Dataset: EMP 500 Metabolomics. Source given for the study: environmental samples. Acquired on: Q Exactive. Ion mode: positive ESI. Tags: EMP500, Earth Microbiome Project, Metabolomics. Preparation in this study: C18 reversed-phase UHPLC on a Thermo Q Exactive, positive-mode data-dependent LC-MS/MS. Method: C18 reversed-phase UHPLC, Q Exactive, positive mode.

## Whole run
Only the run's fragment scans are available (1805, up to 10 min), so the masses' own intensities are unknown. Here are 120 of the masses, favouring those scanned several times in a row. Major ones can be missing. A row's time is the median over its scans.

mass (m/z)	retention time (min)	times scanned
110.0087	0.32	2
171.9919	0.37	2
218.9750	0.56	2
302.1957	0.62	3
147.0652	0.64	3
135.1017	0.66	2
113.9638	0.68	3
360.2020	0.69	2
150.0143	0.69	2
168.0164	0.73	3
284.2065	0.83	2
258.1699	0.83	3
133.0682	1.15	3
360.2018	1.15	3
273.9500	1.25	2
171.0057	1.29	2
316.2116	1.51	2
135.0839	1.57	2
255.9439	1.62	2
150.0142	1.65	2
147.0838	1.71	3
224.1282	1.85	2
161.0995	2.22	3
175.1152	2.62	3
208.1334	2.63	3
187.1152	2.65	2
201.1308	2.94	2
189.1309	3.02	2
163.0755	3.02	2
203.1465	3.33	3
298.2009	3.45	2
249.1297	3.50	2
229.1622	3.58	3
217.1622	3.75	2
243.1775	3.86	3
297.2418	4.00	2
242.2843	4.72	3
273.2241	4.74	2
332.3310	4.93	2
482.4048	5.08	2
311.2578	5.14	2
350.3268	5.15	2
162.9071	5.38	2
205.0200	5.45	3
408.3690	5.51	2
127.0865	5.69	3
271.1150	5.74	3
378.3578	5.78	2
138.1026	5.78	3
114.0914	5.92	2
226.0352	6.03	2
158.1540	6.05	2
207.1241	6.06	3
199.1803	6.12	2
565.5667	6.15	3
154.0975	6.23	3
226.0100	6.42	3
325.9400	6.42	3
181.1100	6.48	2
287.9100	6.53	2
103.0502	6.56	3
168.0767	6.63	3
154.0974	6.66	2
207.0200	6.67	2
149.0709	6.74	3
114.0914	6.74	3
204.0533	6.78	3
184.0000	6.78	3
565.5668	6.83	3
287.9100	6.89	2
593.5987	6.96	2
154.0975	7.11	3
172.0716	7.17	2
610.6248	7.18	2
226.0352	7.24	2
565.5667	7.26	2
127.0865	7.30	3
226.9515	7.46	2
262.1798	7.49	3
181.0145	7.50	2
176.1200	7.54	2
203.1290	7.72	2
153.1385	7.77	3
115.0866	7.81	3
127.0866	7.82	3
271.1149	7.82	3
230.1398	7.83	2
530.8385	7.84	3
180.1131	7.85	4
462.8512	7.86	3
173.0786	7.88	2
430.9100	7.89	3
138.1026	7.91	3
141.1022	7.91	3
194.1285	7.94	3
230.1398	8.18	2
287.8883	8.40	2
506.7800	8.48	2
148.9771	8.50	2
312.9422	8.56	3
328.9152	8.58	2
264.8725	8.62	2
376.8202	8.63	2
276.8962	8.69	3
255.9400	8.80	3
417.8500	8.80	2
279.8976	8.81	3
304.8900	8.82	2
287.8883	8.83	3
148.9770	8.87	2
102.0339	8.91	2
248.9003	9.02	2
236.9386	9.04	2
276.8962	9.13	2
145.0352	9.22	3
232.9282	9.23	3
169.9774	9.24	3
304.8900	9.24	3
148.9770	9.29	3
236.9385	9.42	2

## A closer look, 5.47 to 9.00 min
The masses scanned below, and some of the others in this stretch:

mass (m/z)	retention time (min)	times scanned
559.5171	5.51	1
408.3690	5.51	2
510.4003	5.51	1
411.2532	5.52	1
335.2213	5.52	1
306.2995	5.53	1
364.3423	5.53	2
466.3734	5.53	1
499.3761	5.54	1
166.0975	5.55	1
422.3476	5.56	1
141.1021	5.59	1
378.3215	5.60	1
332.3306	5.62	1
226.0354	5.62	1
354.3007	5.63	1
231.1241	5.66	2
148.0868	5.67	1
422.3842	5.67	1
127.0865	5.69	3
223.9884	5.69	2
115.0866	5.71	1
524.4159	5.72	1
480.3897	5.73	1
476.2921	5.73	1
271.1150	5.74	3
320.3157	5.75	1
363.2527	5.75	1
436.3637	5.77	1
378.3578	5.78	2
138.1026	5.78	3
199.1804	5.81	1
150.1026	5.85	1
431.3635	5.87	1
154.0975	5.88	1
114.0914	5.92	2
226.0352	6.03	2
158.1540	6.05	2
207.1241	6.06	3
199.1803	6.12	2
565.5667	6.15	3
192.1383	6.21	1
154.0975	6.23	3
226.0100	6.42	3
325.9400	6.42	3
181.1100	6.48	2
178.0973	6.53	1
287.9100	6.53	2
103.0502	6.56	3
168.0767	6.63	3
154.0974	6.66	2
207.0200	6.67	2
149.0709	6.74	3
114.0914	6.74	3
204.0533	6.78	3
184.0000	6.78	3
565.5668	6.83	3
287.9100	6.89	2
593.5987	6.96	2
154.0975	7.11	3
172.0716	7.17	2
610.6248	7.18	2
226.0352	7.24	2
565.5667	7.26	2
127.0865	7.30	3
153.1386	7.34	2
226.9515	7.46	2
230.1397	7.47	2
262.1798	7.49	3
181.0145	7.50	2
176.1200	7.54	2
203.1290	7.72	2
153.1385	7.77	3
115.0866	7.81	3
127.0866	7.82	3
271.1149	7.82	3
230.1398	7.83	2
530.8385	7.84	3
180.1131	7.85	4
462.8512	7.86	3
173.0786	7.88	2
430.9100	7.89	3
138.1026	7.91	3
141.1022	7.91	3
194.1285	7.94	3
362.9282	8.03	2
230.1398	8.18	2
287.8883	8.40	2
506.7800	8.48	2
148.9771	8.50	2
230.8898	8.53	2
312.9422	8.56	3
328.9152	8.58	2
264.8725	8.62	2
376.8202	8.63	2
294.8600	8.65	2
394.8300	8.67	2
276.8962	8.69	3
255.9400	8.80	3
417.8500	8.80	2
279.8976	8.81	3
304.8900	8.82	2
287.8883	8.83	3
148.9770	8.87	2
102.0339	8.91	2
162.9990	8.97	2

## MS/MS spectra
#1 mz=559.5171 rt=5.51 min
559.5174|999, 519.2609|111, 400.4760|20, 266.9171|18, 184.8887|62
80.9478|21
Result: Likely inorganic or metal-containing ion. A better scan would help confirm this.

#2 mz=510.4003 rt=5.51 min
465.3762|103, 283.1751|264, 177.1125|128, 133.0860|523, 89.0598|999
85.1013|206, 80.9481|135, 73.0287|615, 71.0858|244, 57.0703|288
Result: C26H56NO8+; most likely C26H52O8 as [M+NH4]+. No structure assigned.
Possible structures for C26H52O8 [M+NH4]+ (probability):
CCCCCCCCCCCCCOCCOCCOCCOCCOCCOCCOC=O (in silico) 5%
CCCCCCCCCCCCCC(=O)OCCOCCOCCOCCOCCOCCO 5%
none of these 90%
Annotated peaks:
57.0703 = C4H9+
71.0858 = C5H11+
73.0287 = C3H5O2+
85.1013 = C6H13+
89.0598 = C4H9O2+
133.0860 = C6H13O3+
177.1125 = C8H17O4+
283.1751 = C12H27O7+

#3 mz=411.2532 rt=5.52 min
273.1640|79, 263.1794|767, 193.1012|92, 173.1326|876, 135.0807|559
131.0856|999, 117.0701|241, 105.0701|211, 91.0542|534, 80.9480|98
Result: C26H35O4+; most likely C26H34O4 as [M+H]+. No structure assigned.
Annotated peaks:
91.0542 = C7H7+
105.0701 = C8H9+
117.0701 = C9H9+
131.0856 = C10H11+
135.0807 = C9H11O+
173.1326 = C13H17+
193.1012 = C15H13+
263.1794 = C20H23+

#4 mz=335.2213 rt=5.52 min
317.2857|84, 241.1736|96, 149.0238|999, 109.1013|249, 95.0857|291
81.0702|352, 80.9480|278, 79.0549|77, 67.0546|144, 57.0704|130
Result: Tentative composition C20H31O4+.
Annotated peaks:
57.0704 = C4H9+
67.0546 = C5H7+
79.0549 = C6H7+
81.0702 = C6H9+
95.0857 = C7H11+
109.1013 = C8H13+
149.0238 = C8H5O3+

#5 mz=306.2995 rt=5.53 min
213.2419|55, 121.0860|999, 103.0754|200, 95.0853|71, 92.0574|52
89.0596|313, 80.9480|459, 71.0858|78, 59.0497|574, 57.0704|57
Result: Tentatively 1-[2-(2-methoxyethoxy)ethoxy]dodecane, CCCCCCCCCCCCOCCOCCOC or a related isomer (C17H36O3, [M+NH4]+).
Annotated peaks:
57.0704 = C4H9+
59.0497 = C3H7O+
71.0858 = C5H11+
95.0853 = C7H11+
103.0754 = C5H11O2+
121.0860 = C5H13O3+

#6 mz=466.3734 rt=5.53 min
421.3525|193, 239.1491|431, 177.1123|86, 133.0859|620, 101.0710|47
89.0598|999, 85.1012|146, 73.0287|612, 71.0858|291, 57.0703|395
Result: C24H52NO7+; most likely C24H48O7 as [M+NH4]+. No structure assigned.
Possible structures for C24H48O7 [M+NH4]+ (probability):
CCCCCCCCCCCCCC(=O)OCCOCCOCCOCCOCCO 7%
CCCCCCCCCCCCCOCCOCCOCCOCCOCCOC=O (in silico) 7%
CCCCCCCCCCCCOCCOCCOCCOCCOCCOC(C)=O 4%
none of these 82%
Annotated peaks:
57.0703 = C4H9+
71.0858 = C5H11+
73.0287 = C3H5O2+
85.1012 = C6H13+
239.1491 = C10H23O6+
421.3525 = C23H49O6+

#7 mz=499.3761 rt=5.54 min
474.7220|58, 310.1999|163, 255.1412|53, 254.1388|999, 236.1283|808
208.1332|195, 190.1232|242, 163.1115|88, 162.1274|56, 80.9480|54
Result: Tentative composition C27H51N2O6+.
Annotated peaks:
162.1274 = C11H16N+
163.1115 = C11H15O+
190.1232 = C12H16NO+
208.1332 = C12H18NO2+
236.1283 = C13H18NO3+
254.1388 = C13H20NO4+
310.1999 = C17H28NO4+

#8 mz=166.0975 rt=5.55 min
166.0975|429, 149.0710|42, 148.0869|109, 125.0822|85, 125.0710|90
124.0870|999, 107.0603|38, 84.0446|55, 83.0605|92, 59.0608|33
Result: C8H12N3O+; most likely C8H11N3O as [M+H]+. No structure assigned.
Possible structures for C8H11N3O [M+H]+ (probability):
N-(2,5-dimethylpyrimidin-4-yl)acetamide, CC(=O)Nc1nc(C)ncc1C (in silico) 9%
CC(=O)Nc1cnc(C)nc1C (in silico) 4%
CC(=O)Nc1nc(C)cnc1C (in silico) 4%
none of these 83%
Annotated peaks:
83.0605 = C4H7N2+
84.0446 = C4H6NO+
124.0870 = C6H10N3+
125.0710 = C6H9N2O+
148.0869 = C8H10N3+
149.0710 = C8H9N2O+
166.0975 = precursor

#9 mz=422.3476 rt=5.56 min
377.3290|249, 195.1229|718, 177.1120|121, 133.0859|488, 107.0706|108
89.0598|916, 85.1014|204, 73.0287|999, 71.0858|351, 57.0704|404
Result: C22H48NO6+; most likely C22H44O6 as [M+NH4]+. No structure assigned.
Possible structures for C22H44O6 [M+NH4]+ (probability):
CCCCCCCCCCCCCOCCOCCOCCOCCOC=O (in silico) 20%
none of these 80%
Annotated peaks:
57.0704 = C4H9+
71.0858 = C5H11+
73.0287 = C3H5O2+
85.1014 = C6H13+
107.0706 = C4H11O3+
195.1229 = C8H19O5+

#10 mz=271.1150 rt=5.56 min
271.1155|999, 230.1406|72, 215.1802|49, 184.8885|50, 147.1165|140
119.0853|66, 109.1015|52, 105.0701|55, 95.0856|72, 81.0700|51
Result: Likely inorganic or metal-containing ion. A better scan would help confirm this.

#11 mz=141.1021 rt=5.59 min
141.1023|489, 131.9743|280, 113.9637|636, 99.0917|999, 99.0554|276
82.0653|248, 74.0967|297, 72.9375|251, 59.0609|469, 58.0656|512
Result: C7H13N2O+; most likely C7H12N2O as [M+H]+. No structure assigned.
Annotated peaks:
58.0656 = C3H8N+
59.0609 = C2H7N2+
74.0967 = C4H12N+
82.0653 = C5H8N+
99.0554 = C4H7N2O+
99.0917 = C5H11N2+
141.1023 = precursor

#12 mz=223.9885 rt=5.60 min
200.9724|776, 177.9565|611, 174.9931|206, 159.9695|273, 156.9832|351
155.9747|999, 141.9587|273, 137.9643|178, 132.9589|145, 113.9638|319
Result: Likely inorganic or metal-containing ion.

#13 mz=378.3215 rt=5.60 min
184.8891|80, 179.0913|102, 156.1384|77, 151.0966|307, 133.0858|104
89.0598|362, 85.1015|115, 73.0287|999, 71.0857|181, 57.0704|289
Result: C20H44NO5+; most likely C20H40O5 as [M+NH4]+. No structure assigned.
Possible structures for C20H40O5 [M+NH4]+ (probability):
CCCCCCCCCCCCCOCCOCCOCCOC=O (in silico) 17%
none of these 83%
Annotated peaks:
57.0704 = C4H9+
71.0857 = C5H11+
73.0287 = C3H5O2+
85.1015 = C6H13+
151.0966 = C6H15O4+
156.1384 = C9H18NO+
179.0913 = C7H15O5+

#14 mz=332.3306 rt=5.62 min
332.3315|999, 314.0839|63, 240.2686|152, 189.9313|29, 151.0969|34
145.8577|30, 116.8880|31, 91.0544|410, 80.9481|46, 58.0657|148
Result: Benzyl-dimethyl-tetradecylammonium, CCCCCCCCCCCCCC[N+](C)(C)Cc1ccccc1 or a close isomer (C23H42N, [M]+). Likely class: Benzene and substituted derivatives.
Annotated peaks:
58.0657 = C3H8N+
91.0544 = C7H7+
240.2686 = C16H34N+
332.3315 = precursor

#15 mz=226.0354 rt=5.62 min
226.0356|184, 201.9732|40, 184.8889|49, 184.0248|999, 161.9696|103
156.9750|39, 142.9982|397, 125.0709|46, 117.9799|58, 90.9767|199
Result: Likely inorganic or metal-containing ion. A better scan would help confirm this.

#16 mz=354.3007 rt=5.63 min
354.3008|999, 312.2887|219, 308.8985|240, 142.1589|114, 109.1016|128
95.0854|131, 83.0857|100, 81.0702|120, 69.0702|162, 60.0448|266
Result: C21H40NO3+; most likely C21H39NO3 as [M+H]+. No structure assigned. Likely class: Fatty Acyls.
Possible structures (probability):
methyl 10-acetamido-9-hydroxyoctadecanoate, CCCCCCCCC(NC(C)=O)C(O)CCCCCCCC(=O)OC as [M+H-H2O]+ 18%
CCCCCCCCC1N=C(C)OC1CCCCCCCC(=O)OC as [M+H]+ 8%
methyl 8-[(2S,3R)-1-acetyl-3-octylaziridin-2-yl]octanoate, CCCCCCCCC1C(CCCCCCCC(=O)OC)N1C(C)=O as [M+H]+ 7%
CCCCCCCCC1OC(C)=NC1CCCCCCCC(=O)OC as [M+H]+ 6%
none of these 61%
Annotated peaks:
60.0448 = C2H6NO+
69.0702 = C5H9+
81.0702 = C6H9+
83.0857 = C6H11+
95.0854 = C7H11+
109.1016 = C8H13+
142.1589 = C9H20N+
312.2887 = C19H38NO2+
354.3008 = precursor

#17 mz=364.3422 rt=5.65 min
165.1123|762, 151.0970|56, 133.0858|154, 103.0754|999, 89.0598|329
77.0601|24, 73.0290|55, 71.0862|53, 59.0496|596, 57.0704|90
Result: C20H46NO4+; most likely C20H42O4 as [M+NH4]+. No structure assigned. Likely class: Organooxygen compounds.
Possible structures for C20H42O4 [M+NH4]+ (probability):
1-[2-[2-(2-methoxyethoxy)ethoxy]ethoxy]tridecane, CCCCCCCCCCCCCOCCOCCOCCOC 49%
CCCCCCCCCCCC(C)OCCOCCOCCOC (in silico) 4%
none of these 47%
Annotated peaks:
57.0704 = C4H9+
59.0496 = C3H7O+
71.0862 = C5H11+
73.0290 = C3H5O2+
103.0754 = C5H11O2+
151.0970 = C6H15O4+
165.1123 = C7H17O4+

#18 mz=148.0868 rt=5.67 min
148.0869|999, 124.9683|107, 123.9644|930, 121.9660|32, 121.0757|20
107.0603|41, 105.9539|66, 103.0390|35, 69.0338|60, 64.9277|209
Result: Composition C8H10N3+; not identified further. A better scan would help confirm this. Some main peaks are unassigned, so the spectrum may be mixed.

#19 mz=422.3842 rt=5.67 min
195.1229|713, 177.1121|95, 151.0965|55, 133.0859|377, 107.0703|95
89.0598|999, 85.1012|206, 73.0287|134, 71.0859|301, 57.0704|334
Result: Tentatively 2-[2-[2-(2-pentadecoxyethoxy)ethoxy]ethoxy]ethanol, CCCCCCCCCCCCCCCOCCOCCOCCOCCO or a related isomer (C23H48O5, [M+NH4]+).
Annotated peaks:
57.0704 = C4H9+
71.0859 = C5H11+
73.0287 = C3H5O2+
85.1012 = C6H13+
107.0703 = C4H11O3+
151.0965 = C6H15O4+
195.1229 = C8H19O5+

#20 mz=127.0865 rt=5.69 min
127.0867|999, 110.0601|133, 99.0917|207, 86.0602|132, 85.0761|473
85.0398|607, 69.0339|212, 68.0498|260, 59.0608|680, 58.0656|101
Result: C6H11N2O+; most likely C6H10N2O as [M+H]+. No structure assigned.
Possible structures for C6H10N2O [M+H]+ (probability):
2,4-dimethyl-4,5-dihydro-1H-pyrimidin-6-one, CC1=NC(C)CC(=O)N1 27%
2-methyl-1,4,5,6-tetrahydro-1,3-diazepin-7-one, CC1=NCCCC(=O)N1 6%
none of these 67%
Annotated peaks:
58.0656 = C3H8N+
59.0608 = C2H7N2+
68.0498 = C4H6N+
69.0339 = C4H5O+
85.0398 = C3H5N2O+
85.0761 = C4H9N2+
86.0602 = C4H8NO+
99.0917 = C5H11N2+
110.0601 = C6H8NO+
127.0867 = precursor

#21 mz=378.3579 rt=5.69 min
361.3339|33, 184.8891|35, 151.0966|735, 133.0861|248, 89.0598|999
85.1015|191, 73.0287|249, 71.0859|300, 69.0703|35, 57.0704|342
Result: [M+NH4]+ of C21H44O4; probably 2-[2-(2-pentadecoxyethoxy)ethoxy]ethanol, CCCCCCCCCCCCCCCOCCOCCOCCO or a near isomer. Likely class: Organooxygen compounds.
Annotated peaks:
57.0704 = C4H9+
71.0859 = C5H11+
73.0287 = C3H5O2+
85.1015 = C6H13+
151.0966 = C6H15O4+

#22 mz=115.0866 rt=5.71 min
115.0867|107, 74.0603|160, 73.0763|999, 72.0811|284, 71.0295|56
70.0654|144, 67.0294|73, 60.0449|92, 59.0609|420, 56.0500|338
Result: C5H11N2O+; most likely C5H10N2O as [M+H]+. No structure assigned.
Possible structures for C5H10N2O [M+H]+ (probability):
N-(1-aminopropylidene)acetamide, CCC(N)=NC(C)=O 6%
N-ethanimidoyl-N-methylacetamide, CC(=N)N(C)C(C)=O 5%
none of these 89%
Annotated peaks:
56.0500 = C3H6N+
59.0609 = C2H7N2+
60.0449 = C2H6NO+
67.0294 = C3H3N2+
70.0654 = C4H8N+
72.0811 = C4H10N+
73.0763 = C3H9N2+
74.0603 = C3H8NO+
115.0867 = precursor

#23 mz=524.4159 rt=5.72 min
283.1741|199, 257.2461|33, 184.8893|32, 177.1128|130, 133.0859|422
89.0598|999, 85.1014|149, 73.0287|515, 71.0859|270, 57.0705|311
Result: C27H58NO8+; most likely C27H54O8 as [M+NH4]+. No structure assigned.
Possible structures for C27H54O8 [M+NH4]+ (probability):
CCCCCCCCCCCCCCOCCOCCOCCOCCOCCOCCOC=O (in silico) 14%
none of these 86%
Annotated peaks:
57.0705 = C4H9+
71.0859 = C5H11+
73.0287 = C3H5O2+
85.1014 = C6H13+
283.1741 = C12H27O7+

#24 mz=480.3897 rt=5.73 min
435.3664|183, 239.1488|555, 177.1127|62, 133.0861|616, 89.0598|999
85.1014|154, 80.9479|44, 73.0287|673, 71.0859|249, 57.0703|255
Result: C25H54NO7+; most likely C25H50O7 as [M+NH4]+. No structure assigned.
Possible structures for C25H50O7 [M+NH4]+ (probability):
CCCCCCCCCCCCCCOCCOCCOCCOCCOCCOC=O (in silico) 11%
CCCCCCCCCCCCCOCCOCCOCCOCCOCCOC(C)=O 5%
none of these 84%
Annotated peaks:
57.0703 = C4H9+
71.0859 = C5H11+
73.0287 = C3H5O2+
85.1014 = C6H13+
239.1488 = C10H23O6+
435.3664 = C24H51O6+

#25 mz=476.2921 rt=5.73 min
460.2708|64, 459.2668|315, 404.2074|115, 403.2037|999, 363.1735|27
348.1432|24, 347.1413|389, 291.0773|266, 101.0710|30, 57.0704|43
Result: Formula candidates: C29H38N3O3+ 0.30. Precursor loses NH3 to 459.2668.

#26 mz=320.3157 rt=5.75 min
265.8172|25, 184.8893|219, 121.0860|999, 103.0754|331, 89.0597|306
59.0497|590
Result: [M+NH4]+ of C18H38O3; probably 1-[2-(2-methoxyethoxy)ethoxy]tridecane, CCCCCCCCCCCCCOCCOCCOC or a near isomer.
Annotated peaks:
59.0497 = C3H7O+
103.0754 = C5H11O2+
121.0860 = C5H13O3+

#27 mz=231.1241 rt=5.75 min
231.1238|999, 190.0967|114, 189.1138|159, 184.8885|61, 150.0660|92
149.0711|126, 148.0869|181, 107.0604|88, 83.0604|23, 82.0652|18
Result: Composition C12H15N4O+; not identified further.
Annotated peaks:
82.0652 = C5H8N+
83.0604 = C4H7N2+
107.0604 = C6H7N2+
148.0869 = C8H10N3+
149.0711 = C8H9N2O+
150.0660 = C7H8N3O+
189.1138 = C10H13N4+
190.0967 = C10H12N3O+
231.1238 = precursor

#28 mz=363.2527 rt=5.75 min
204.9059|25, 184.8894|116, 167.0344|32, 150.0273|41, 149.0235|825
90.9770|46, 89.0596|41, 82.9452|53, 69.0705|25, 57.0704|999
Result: Tentative composition C22H35O4+.
Possible structures for C22H34O4 [M+H]+ (probability):
Diisoheptyl phthalate, CC(C)CCCCOC(=O)c1ccccc1C(=O)OCCCCC(C)C 24%
Diheptyl phthalate, CCCCCCCOC(=O)c1ccccc1C(=O)OCCCCCCC 7%
none of these 69%
Annotated peaks:
57.0704 = C4H9+
149.0235 = C8H5O3+

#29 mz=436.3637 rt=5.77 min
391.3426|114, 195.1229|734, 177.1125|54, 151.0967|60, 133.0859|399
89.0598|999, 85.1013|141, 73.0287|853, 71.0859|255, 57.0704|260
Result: C23H50NO6+; most likely C23H46O6 as [M+NH4]+. No structure assigned.
Possible structures for C23H46O6 [M+NH4]+ (probability):
CCCCCCCCCCCCCCOCCOCCOCCOCCOC=O (in silico) 21%
none of these 79%
Annotated peaks:
57.0704 = C4H9+
71.0859 = C5H11+
73.0287 = C3H5O2+
85.1013 = C6H13+
151.0967 = C6H15O4+
195.1229 = C8H19O5+
391.3426 = C22H47O5+

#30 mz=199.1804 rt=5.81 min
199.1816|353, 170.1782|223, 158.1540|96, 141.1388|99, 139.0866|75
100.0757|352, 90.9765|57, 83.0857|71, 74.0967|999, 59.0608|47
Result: C11H23N2O+; most likely C11H22N2O as [M+H]+. No structure assigned.
Possible structures for C11H22N2O [M+H]+ (probability):
3-cyclohexyl-1,1-diethylurea, CCN(CC)C(=O)NC1CCCCC1 36%
none of these 64%
Annotated peaks:
59.0608 = C2H7N2+
74.0967 = C4H12N+
83.0857 = C6H11+
100.0757 = C5H10NO+
141.1388 = C8H17N2+
158.1540 = C9H20NO+
199.1816 = precursor

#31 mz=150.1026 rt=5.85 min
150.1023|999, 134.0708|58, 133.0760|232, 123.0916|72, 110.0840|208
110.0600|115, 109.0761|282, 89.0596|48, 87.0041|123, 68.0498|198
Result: Composition C8H12N3+; not identified further.
Annotated peaks:
68.0498 = C4H6N+
109.0761 = C6H9N2+
123.0916 = C7H11N2+
133.0760 = C8H9N2+
134.0708 = C7H8N3+
150.1023 = precursor

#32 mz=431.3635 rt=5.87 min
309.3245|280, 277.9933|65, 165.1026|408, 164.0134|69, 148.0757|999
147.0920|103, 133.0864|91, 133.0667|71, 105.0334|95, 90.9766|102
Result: C27H47N2O2+; most likely C27H46N2O2 as [M+H]+. No structure assigned. Likely class: Benzene and substituted derivatives.
Possible structures for C27H46N2O2 [M+H]+ (probability):
CCCCCCCCCCCCCCCCCC(=O)NCCNC(=O)c1ccccc1 (in silico) 21%
none of these 79%
Annotated peaks:
105.0334 = C7H5O+
147.0920 = C9H11N2+
148.0757 = C9H10NO+
165.1026 = C9H13N2O+

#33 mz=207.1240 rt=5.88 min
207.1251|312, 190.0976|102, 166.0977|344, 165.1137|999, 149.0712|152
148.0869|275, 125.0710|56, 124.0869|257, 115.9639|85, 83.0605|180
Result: Composition C10H15N4O+; not identified further.
Annotated peaks:
83.0605 = C4H7N2+
124.0869 = C6H10N3+
125.0710 = C6H9N2O+
148.0869 = C8H10N3+
149.0712 = C8H9N2O+
165.1137 = C8H13N4+
166.0977 = C8H12N3O+
190.0976 = C10H12N3O+
207.1251 = precursor

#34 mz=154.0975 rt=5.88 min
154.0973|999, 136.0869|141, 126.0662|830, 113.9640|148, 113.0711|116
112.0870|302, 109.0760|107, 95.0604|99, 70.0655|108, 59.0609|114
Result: C7H12N3O+; most likely C7H11N3O as [M+H]+. No structure assigned.
Possible structures for C7H11N3O [M+H]+ (probability):
N-Acetylhistamine, CC(=O)NCCc1c[nH]cn1 23%
none of these 77%
Annotated peaks:
59.0609 = C2H7N2+
70.0655 = C4H8N+
95.0604 = C5H7N2+
109.0760 = C6H9N2+
112.0870 = C5H10N3+
113.0711 = C5H9N2O+
126.0662 = C5H8N3O+
136.0869 = C7H10N3+
154.0973 = precursor

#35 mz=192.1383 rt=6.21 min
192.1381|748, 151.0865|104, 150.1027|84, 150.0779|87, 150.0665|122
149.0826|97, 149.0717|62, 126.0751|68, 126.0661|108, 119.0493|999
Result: Composition C12H18NO+; not identified further.
Annotated peaks:
119.0493 = C8H7O+
192.1381 = precursor

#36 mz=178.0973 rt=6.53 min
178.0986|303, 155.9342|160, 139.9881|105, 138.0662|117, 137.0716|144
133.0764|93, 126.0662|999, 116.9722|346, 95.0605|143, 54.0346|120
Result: Composition C9H12N3O+; not identified further.
Annotated peaks:
54.0346 = C3H4N+
95.0605 = C5H7N2+
126.0662 = C5H8N3O+
133.0764 = C8H9N2+
137.0716 = C7H9N2O+
138.0662 = C6H8N3O+
178.0986 = precursor

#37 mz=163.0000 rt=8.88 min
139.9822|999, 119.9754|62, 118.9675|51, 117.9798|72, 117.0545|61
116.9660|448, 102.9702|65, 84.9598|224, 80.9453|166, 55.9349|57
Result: Likely inorganic or metal-containing ion.

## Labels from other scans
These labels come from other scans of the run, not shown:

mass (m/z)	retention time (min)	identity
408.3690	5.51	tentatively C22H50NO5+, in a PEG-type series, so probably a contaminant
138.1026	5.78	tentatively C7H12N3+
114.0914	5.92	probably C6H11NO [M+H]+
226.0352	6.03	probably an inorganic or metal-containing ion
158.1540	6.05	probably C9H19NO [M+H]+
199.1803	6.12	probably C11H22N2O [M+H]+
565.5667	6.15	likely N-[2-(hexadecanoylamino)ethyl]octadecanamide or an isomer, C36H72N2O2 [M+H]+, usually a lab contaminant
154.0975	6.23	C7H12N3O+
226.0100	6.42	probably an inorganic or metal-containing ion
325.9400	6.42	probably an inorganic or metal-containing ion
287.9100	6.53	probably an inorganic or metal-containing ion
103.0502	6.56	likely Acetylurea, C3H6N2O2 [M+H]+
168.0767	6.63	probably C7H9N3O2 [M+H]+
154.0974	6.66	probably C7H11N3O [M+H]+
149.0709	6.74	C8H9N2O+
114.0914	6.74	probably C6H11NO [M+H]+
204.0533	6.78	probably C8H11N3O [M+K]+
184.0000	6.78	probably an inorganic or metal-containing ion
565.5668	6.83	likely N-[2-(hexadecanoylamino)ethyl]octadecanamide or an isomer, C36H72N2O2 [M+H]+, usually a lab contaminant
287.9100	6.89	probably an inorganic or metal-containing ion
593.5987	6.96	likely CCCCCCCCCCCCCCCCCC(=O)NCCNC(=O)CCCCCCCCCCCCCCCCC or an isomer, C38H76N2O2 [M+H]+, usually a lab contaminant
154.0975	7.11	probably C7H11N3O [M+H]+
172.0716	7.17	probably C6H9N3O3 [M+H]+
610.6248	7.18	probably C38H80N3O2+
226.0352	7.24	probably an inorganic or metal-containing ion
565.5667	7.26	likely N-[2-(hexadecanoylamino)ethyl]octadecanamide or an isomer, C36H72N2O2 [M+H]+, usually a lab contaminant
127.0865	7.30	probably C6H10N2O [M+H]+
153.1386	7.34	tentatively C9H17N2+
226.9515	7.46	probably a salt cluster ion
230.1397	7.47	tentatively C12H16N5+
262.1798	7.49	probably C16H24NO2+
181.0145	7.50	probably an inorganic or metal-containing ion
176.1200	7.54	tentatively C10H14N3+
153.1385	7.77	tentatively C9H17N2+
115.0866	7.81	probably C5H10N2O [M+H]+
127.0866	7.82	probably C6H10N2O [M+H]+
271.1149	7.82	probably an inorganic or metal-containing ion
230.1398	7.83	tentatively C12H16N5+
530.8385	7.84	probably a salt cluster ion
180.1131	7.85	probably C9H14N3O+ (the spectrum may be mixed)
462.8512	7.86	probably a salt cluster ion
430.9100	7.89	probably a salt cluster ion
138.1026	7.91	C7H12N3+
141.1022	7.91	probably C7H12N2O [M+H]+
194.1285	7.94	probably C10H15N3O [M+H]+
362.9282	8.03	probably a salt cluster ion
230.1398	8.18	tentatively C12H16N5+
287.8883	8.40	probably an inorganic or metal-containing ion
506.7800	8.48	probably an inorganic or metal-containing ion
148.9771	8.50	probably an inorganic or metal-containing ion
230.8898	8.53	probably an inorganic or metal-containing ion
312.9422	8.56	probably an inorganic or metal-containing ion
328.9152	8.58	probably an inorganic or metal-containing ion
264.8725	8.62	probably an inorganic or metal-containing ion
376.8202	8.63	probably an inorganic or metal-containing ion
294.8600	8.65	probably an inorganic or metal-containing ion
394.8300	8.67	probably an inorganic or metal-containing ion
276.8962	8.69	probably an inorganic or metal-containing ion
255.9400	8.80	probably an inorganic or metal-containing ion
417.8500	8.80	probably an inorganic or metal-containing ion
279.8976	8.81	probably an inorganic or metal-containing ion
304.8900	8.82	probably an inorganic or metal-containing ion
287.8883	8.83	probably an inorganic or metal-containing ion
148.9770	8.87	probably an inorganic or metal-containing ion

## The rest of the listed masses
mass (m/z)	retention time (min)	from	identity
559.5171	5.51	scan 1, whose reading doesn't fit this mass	unassigned
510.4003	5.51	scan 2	probably C26H52O8 [M+NH4]+
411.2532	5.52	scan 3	probably C26H34O4 [M+H]+
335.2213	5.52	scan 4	tentatively C20H31O4+
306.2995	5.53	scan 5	tentatively 1-[2-(2-methoxyethoxy)ethoxy]dodecane or an isomer, C17H36O3 [M+NH4]+
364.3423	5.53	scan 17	probably C20H42O4 [M+NH4]+, in a PEG-type series, so probably a contaminant
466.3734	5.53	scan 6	probably C24H48O7 [M+NH4]+
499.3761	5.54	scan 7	tentatively C27H51N2O6+
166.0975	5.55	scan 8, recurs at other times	probably C8H11N3O [M+H]+ (perhaps background, or a peak's tail)
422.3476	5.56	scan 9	probably C22H44O6 [M+NH4]+
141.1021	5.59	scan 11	probably C7H12N2O [M+H]+
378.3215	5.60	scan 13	probably C20H40O5 [M+NH4]+
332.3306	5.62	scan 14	Benzyl-dimethyl-tetradecylammonium or an isomer, C23H42N [M]+, usually a lab contaminant
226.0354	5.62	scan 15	probably an inorganic or metal-containing ion
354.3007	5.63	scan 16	probably C21H39NO3 [M+H]+
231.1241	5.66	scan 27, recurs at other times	C12H15N4O+ (perhaps background, or a peak's tail)
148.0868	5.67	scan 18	probably C8H10N3+ (the spectrum may be mixed)
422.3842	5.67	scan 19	tentatively 2-[2-[2-(2-pentadecoxyethoxy)ethoxy]ethoxy]ethanol or an isomer, C23H48O5 [M+NH4]+, usually a lab contaminant
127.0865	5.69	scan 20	probably C6H10N2O [M+H]+
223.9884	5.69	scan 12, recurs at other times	probably an inorganic or metal-containing ion (perhaps background, or a peak's tail)
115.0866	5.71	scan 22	probably C5H10N2O [M+H]+
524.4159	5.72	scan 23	probably C27H54O8 [M+NH4]+
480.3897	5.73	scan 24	probably C25H50O7 [M+NH4]+
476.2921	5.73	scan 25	unassigned
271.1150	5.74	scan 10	probably an inorganic or metal-containing ion
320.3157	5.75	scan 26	likely 1-[2-(2-methoxyethoxy)ethoxy]tridecane or an isomer, C18H38O3 [M+NH4]+, though it lies in a PEG-type series
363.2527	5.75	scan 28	tentatively C22H35O4+
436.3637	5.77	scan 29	probably C23H46O6 [M+NH4]+
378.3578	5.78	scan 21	likely 2-[2-(2-pentadecoxyethoxy)ethoxy]ethanol or an isomer, C21H44O4 [M+NH4]+, usually a lab contaminant
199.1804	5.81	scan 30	probably C11H22N2O [M+H]+
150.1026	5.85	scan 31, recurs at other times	C8H12N3+ (perhaps background, or a peak's tail)
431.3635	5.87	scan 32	probably C27H46N2O2 [M+H]+
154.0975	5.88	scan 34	probably C7H11N3O [M+H]+
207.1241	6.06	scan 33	C10H15N4O+
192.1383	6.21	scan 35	C12H18NO+
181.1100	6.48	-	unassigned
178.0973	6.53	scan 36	C9H12N3O+
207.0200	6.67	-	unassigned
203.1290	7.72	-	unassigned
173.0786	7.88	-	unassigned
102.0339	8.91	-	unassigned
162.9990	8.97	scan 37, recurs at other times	probably an inorganic or metal-containing ion (perhaps background, or a peak's tail)